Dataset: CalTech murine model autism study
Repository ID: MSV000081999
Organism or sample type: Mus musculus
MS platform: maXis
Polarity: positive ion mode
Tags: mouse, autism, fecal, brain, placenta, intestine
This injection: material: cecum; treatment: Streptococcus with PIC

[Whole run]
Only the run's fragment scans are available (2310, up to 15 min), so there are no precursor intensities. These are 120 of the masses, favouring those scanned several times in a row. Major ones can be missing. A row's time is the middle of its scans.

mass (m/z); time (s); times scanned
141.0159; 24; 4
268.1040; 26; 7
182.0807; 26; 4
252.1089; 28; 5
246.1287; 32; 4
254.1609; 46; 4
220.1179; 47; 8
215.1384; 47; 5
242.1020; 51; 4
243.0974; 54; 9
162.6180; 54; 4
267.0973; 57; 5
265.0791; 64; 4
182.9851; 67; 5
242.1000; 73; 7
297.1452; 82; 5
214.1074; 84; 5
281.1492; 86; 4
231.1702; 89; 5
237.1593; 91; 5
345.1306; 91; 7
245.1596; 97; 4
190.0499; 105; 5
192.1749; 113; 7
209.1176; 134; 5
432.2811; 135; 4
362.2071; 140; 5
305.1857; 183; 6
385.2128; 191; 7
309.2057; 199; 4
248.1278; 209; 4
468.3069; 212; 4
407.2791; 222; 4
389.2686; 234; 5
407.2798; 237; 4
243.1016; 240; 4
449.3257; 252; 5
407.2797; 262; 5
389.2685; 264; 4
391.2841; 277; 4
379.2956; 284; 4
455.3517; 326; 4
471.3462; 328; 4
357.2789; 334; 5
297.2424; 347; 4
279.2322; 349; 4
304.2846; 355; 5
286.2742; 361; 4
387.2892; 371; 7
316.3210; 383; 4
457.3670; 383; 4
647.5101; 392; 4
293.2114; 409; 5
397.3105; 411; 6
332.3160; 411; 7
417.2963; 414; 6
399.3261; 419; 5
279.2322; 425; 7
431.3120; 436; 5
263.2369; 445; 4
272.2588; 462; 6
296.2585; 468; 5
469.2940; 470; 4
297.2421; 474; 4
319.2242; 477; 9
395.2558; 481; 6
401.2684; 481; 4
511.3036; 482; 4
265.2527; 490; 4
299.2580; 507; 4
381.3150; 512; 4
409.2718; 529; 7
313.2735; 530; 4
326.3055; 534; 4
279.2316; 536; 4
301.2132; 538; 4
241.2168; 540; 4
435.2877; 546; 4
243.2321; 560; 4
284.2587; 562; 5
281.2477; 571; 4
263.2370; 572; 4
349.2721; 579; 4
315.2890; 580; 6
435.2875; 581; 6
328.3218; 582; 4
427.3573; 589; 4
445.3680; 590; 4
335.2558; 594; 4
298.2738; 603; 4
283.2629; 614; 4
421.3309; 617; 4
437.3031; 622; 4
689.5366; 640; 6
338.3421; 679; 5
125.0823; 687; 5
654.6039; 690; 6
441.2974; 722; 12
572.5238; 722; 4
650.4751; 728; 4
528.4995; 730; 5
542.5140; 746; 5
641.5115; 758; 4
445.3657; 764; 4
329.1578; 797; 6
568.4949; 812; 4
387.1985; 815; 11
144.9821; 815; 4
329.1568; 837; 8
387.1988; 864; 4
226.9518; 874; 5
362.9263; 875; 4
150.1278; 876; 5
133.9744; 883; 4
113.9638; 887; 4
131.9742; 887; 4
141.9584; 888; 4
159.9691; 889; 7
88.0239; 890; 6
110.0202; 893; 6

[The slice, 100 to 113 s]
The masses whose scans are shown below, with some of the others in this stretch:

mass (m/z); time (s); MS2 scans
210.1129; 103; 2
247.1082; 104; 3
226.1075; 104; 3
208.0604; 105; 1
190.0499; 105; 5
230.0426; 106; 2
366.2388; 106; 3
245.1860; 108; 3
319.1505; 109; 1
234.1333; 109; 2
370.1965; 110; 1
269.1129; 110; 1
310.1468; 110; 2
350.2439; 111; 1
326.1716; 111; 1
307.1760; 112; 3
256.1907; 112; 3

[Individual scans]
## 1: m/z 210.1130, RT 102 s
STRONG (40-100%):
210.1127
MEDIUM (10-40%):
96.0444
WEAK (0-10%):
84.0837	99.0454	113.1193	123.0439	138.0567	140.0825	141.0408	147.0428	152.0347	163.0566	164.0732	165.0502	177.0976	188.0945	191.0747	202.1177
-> C11H16NO3+; most likely C11H15NO3 as [M+H]+. No structure assigned.

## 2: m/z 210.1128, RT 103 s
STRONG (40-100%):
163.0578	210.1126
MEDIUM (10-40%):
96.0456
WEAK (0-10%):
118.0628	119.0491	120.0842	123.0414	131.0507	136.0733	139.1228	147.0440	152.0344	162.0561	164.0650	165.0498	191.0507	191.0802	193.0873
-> C11H16NO3+; most likely C11H15NO3 as [M+H]+. No structure assigned.

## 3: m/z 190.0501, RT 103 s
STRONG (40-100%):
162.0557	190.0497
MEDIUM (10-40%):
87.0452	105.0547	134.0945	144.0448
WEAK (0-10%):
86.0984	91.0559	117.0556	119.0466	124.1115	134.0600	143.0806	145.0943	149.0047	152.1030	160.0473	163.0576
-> C10H8NO3+; most likely C10H7NO3 as [M+H]+. No structure assigned.
Fragment ions:
  134.0600 = C8H8NO+ (loss of C2O2)
  144.0448 = C9H6NO+ (loss of CH2O2)
  162.0557 = C9H8NO2+ (loss of CO)
  190.0497 = precursor

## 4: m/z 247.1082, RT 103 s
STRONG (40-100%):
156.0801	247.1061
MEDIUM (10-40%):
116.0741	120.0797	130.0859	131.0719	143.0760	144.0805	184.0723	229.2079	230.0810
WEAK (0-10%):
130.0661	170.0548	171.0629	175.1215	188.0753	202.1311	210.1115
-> Composition C13H15N2O3+; not identified further.
Fragment ions:
  120.0797 = C8H10N+
  130.0661 = C9H8N+
  144.0805 = C10H10N+
  156.0801 = C11H10N+ (loss of C2H5NO3)
  230.0810 = C13H12NO3+ (loss of NH3)
  247.1061 = precursor

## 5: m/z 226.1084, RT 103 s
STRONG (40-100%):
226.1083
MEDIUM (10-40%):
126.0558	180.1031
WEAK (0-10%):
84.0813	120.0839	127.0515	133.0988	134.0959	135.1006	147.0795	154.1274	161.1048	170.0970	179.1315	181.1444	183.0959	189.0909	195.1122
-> Best ion formula, uncertain: C11H16NO4+. A better scan would help confirm this.

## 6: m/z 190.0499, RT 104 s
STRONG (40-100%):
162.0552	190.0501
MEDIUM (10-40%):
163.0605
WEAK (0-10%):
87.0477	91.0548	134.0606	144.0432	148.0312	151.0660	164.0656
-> C10H8NO3+; most likely C10H7NO3 as [M+H]+. No structure assigned. A better scan would help confirm this.
Fragment ions:
  91.0548 = C7H7+ (loss of C3HNO3)
  144.0432 = C9H6NO+ (loss of CH2O2)
  162.0552 = C9H8NO2+ (loss of CO)
  190.0501 = precursor

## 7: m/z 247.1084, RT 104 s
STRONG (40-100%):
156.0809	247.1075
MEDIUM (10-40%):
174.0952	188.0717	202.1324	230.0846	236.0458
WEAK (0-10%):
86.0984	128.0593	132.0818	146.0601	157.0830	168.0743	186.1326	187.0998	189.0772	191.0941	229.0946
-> Best ion formula, uncertain: C13H15N2O3+.
Fragment ions:
  132.0818 = C9H10N+
  146.0601 = C9H8NO+
  156.0809 = C11H10N+ (loss of C2H5NO3)
  188.0717 = C11H10NO2+ (loss of C2H5NO)
  247.1075 = precursor

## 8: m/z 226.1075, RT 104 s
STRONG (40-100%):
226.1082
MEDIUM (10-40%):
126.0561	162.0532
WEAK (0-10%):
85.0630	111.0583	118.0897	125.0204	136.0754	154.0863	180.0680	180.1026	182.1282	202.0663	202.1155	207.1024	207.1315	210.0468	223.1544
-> C11H16NO4+; most likely C11H15NO4 as [M+H]+. No structure assigned.

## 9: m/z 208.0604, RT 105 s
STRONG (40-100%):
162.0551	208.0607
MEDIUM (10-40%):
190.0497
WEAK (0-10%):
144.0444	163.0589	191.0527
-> Composition C10H10NO4+; not identified further.
Fragment ions:
  162.0551 = C9H8NO2+ (loss of CH2O2)
  190.0497 = C10H8NO3+ (loss of H2O)
  208.0607 = precursor

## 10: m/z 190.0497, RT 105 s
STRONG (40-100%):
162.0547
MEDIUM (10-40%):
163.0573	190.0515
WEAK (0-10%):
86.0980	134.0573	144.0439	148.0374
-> C10H8NO3+; most likely C10H7NO3 as [M+H]+. No structure assigned. A better scan would help confirm this.
Ranked candidates for C10H7NO3 [M+H]+:
  Kynurenic acid, O=C(O)c1cc(=O)c2ccccc2[nH]1, p=0.12
  something else, p=0.88
Fragment ions:
  144.0439 = C9H6NO+ (loss of CH2O2)
  162.0547 = C9H8NO2+ (loss of CO)
  190.0515 = precursor

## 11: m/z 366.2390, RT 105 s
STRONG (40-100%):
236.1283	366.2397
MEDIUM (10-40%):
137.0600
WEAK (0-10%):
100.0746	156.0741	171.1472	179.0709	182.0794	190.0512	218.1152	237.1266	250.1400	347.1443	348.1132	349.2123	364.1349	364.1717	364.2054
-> C19H32N3O4+; most likely C19H31N3O4 as [M+H]+. No structure assigned. Class: Phenols.
Ranked candidates for C19H31N3O4 [M+H]+:
  COc1cc(CCC(=O)NCCCNCCCCNC(C)=O)ccc1O (in silico), p=0.20
  something else, p=0.80
Fragment ions:
  100.0746 = C5H10NO+
  137.0600 = C8H9O2+
  179.0709 = C10H11O3+
  236.1283 = C13H18NO3+
  237.1266 = C17H17O+
  349.2123 = C19H29N2O4+ (loss of NH3)
  366.2397 = precursor

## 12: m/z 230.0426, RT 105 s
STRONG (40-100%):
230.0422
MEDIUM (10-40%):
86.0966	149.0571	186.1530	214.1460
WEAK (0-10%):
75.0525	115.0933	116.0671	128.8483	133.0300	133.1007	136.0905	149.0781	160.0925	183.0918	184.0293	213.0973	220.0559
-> Composition C10H9NNaO4+; not identified further. Another ion of the same compound would help confirm this.

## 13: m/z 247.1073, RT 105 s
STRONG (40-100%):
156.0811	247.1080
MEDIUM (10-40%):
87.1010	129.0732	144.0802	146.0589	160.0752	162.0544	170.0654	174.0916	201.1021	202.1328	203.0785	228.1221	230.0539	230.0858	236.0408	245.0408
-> C13H15N2O3+; most likely C13H14N2O3 as [M+H]+. No structure assigned.
Fragment ions:
  144.0802 = C10H10N+
  146.0589 = C9H8NO+
  156.0811 = C11H10N+ (loss of C2H5NO3)
  160.0752 = C10H10NO+ (loss of C3H5NO2)
  162.0544 = C9H8NO2+ (loss of C4H7NO)
  174.0916 = C11H12NO+ (loss of C2H3NO2)
  201.1021 = C12H13N2O+ (loss of CH2O2)
  247.1080 = precursor

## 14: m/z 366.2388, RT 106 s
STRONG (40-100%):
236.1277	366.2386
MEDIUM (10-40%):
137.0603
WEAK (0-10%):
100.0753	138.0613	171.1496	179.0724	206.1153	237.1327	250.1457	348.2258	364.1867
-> C19H32N3O4+; most likely C19H31N3O4 as [M+H]+. No structure assigned.
Fragment ions:
  100.0753 = C5H10NO+
  137.0603 = C8H9O2+
  171.1496 = C9H19N2O+
  236.1277 = C13H18NO3+
  366.2386 = precursor

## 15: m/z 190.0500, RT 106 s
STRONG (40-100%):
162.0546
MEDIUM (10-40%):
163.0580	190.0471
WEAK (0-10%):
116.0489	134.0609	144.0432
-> Composition C10H8NO3+; not identified further. Class: Quinolines and derivatives.
Fragment ions:
  116.0489 = C8H6N+ (loss of C2H2O3)
  134.0609 = C8H8NO+ (loss of C2O2)
  144.0432 = C9H6NO+ (loss of CH2O2)
  162.0546 = C9H8NO2+ (loss of CO)

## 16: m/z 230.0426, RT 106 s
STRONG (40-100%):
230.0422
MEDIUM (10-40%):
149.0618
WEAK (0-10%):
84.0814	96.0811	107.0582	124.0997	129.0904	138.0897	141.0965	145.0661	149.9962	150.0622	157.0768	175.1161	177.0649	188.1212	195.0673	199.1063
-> Composition C10H9NNaO4+; not identified further. Another ion of the same compound would help confirm this.

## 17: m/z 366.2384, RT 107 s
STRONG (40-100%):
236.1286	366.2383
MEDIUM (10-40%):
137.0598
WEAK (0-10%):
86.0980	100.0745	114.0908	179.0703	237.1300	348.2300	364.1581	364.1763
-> C19H32N3O4+; most likely C19H31N3O4 as [M+H]+. No structure assigned. Class: Phenols.
Ranked candidates for C19H31N3O4 [M+H]+:
  COc1cc(CCC(=O)NCCCNCCCCNC(C)=O)ccc1O (in silico), p=0.20
  something else, p=0.80
Fragment ions:
  100.0745 = C5H10NO+
  114.0908 = C6H12NO+
  137.0598 = C8H9O2+
  179.0703 = C10H11O3+
  236.1286 = C13H18NO3+
  366.2383 = precursor

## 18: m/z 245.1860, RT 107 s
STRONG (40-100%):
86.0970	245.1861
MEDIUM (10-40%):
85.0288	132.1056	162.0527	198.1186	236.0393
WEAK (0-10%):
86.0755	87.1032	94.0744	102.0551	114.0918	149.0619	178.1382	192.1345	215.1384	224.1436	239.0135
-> Tentatively Leucylleucine, CC(C)CC(N)C(=O)NC(CC(C)C)C(=O)O or a related isomer (C12H24N2O3, [M+H]+). Class: Carboxylic acids and derivatives.
Ranked candidates for C12H24N2O3 [M+H]+:
  Leucylleucine, CC(C)CC(N)C(=O)NC(CC(C)C)C(=O)O, p=0.16
  H-Leu-Ile-OH, CCC(C)C(NC(=O)C(N)CC(C)C)C(=O)O, p=0.05
  something else, p=0.79
Fragment ions:
  85.0288 = C4H5O2+
  86.0970 = C5H12N+
  102.0551 = C4H8NO2+
  114.0918 = C6H12NO+
  215.1384 = C10H19N2O3+ (loss of C2H6)
  245.1861 = precursor

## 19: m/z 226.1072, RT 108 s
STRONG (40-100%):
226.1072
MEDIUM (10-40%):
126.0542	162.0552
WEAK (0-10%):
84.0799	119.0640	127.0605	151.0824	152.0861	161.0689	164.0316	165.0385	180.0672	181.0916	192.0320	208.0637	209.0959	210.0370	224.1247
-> Best ion formula, uncertain: C11H16NO4+.

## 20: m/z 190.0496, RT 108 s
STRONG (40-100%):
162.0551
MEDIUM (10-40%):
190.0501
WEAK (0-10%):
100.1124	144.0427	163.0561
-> C10H8NO3+; most likely C10H7NO3 as [M+H]+. No structure assigned. A better scan would help confirm this.
Ranked candidates for C10H7NO3 [M+H]+:
  Kynurenic acid, O=C(O)c1cc(=O)c2ccccc2[nH]1, p=0.45
  8-hydroxy-2-quinolinecarboxylic acid, O=C(O)c1ccc2cccc(O)c2n1, p=0.06
  something else, p=0.49
Fragment ions:
  162.0551 = C9H8NO2+ (loss of CO)
  190.0501 = precursor

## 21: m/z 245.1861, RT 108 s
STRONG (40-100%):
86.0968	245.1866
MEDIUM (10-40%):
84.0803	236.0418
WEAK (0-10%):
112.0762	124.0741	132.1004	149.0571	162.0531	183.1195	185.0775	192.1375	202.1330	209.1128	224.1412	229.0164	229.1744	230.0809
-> C12H25N2O3+; most likely C12H24N2O3 as [M+H]+. No structure assigned. Class: Carboxylic acids and derivatives.
Fragment ions:
  84.0803 = C5H10N+
  86.0968 = C5H12N+
  112.0762 = C6H10NO+
  192.1375 = C12H18NO+ (loss of 2 H2O + NH3)
  245.1866 = precursor

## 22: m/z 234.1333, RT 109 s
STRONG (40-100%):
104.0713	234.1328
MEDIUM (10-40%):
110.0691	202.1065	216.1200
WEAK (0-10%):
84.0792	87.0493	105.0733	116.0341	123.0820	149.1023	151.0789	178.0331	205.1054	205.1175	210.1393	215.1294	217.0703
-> Tentatively Hopantenic acid, CC(C)(CO)C(O)C(=O)NCCCC(=O)O or a related isomer (C10H19NO5, [M+H]+).

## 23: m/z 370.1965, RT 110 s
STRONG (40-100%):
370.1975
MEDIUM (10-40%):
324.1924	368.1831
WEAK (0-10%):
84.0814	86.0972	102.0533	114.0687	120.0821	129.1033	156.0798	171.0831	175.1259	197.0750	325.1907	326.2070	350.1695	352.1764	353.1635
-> Precursor loses CO2 to 326.2070, CH2O2 to 324.1924. By mass alone: 129.1033 C6H13N2O+, 120.0821 C8H10N+, 86.0972 C5H12N+, 84.0814 C5H10N+. Often a marker: 120.0821 (phenylalanine immonium), 86.0972 (leucine or isoleucine immonium), 84.0814 (lysine or pipecolate immonium); isomers are possible.

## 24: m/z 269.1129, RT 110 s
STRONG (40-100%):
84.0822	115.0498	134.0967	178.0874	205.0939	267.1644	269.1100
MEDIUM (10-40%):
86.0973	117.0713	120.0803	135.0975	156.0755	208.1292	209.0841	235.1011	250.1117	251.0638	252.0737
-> Best ion formula, uncertain: C12H17N2O5+.

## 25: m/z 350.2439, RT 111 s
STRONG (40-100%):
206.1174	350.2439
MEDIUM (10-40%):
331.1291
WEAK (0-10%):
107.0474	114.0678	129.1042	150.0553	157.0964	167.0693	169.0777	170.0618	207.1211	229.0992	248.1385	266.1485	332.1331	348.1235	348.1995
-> Candidate ion formulas, none certain: C19H32N3O3+, score 0.22.

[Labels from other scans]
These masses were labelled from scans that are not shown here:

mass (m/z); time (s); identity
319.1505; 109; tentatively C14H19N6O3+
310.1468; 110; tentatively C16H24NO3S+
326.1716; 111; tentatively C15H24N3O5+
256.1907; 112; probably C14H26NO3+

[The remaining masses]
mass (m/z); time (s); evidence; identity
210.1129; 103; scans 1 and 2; probably C11H15NO3 [M+H]+
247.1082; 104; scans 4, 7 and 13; probably C13H14N2O3 [M+H]+
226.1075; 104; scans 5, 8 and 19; probably C11H15NO4 [M+H]+
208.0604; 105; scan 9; C10H10NO4+
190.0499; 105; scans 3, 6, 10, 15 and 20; probably C10H7NO3 [M+H]+
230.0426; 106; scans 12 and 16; probably C10H9NNaO4+
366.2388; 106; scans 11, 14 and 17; probably C19H31N3O4 [M+H]+
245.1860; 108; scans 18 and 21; tentatively Leucylleucine or an isomer, C12H24N2O3 [M+H]+
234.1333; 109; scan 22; tentatively Hopantenic acid or an isomer, C10H19NO5 [M+H]+
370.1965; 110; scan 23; unknown
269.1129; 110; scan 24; tentatively C12H17N2O5+
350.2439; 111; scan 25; unknown
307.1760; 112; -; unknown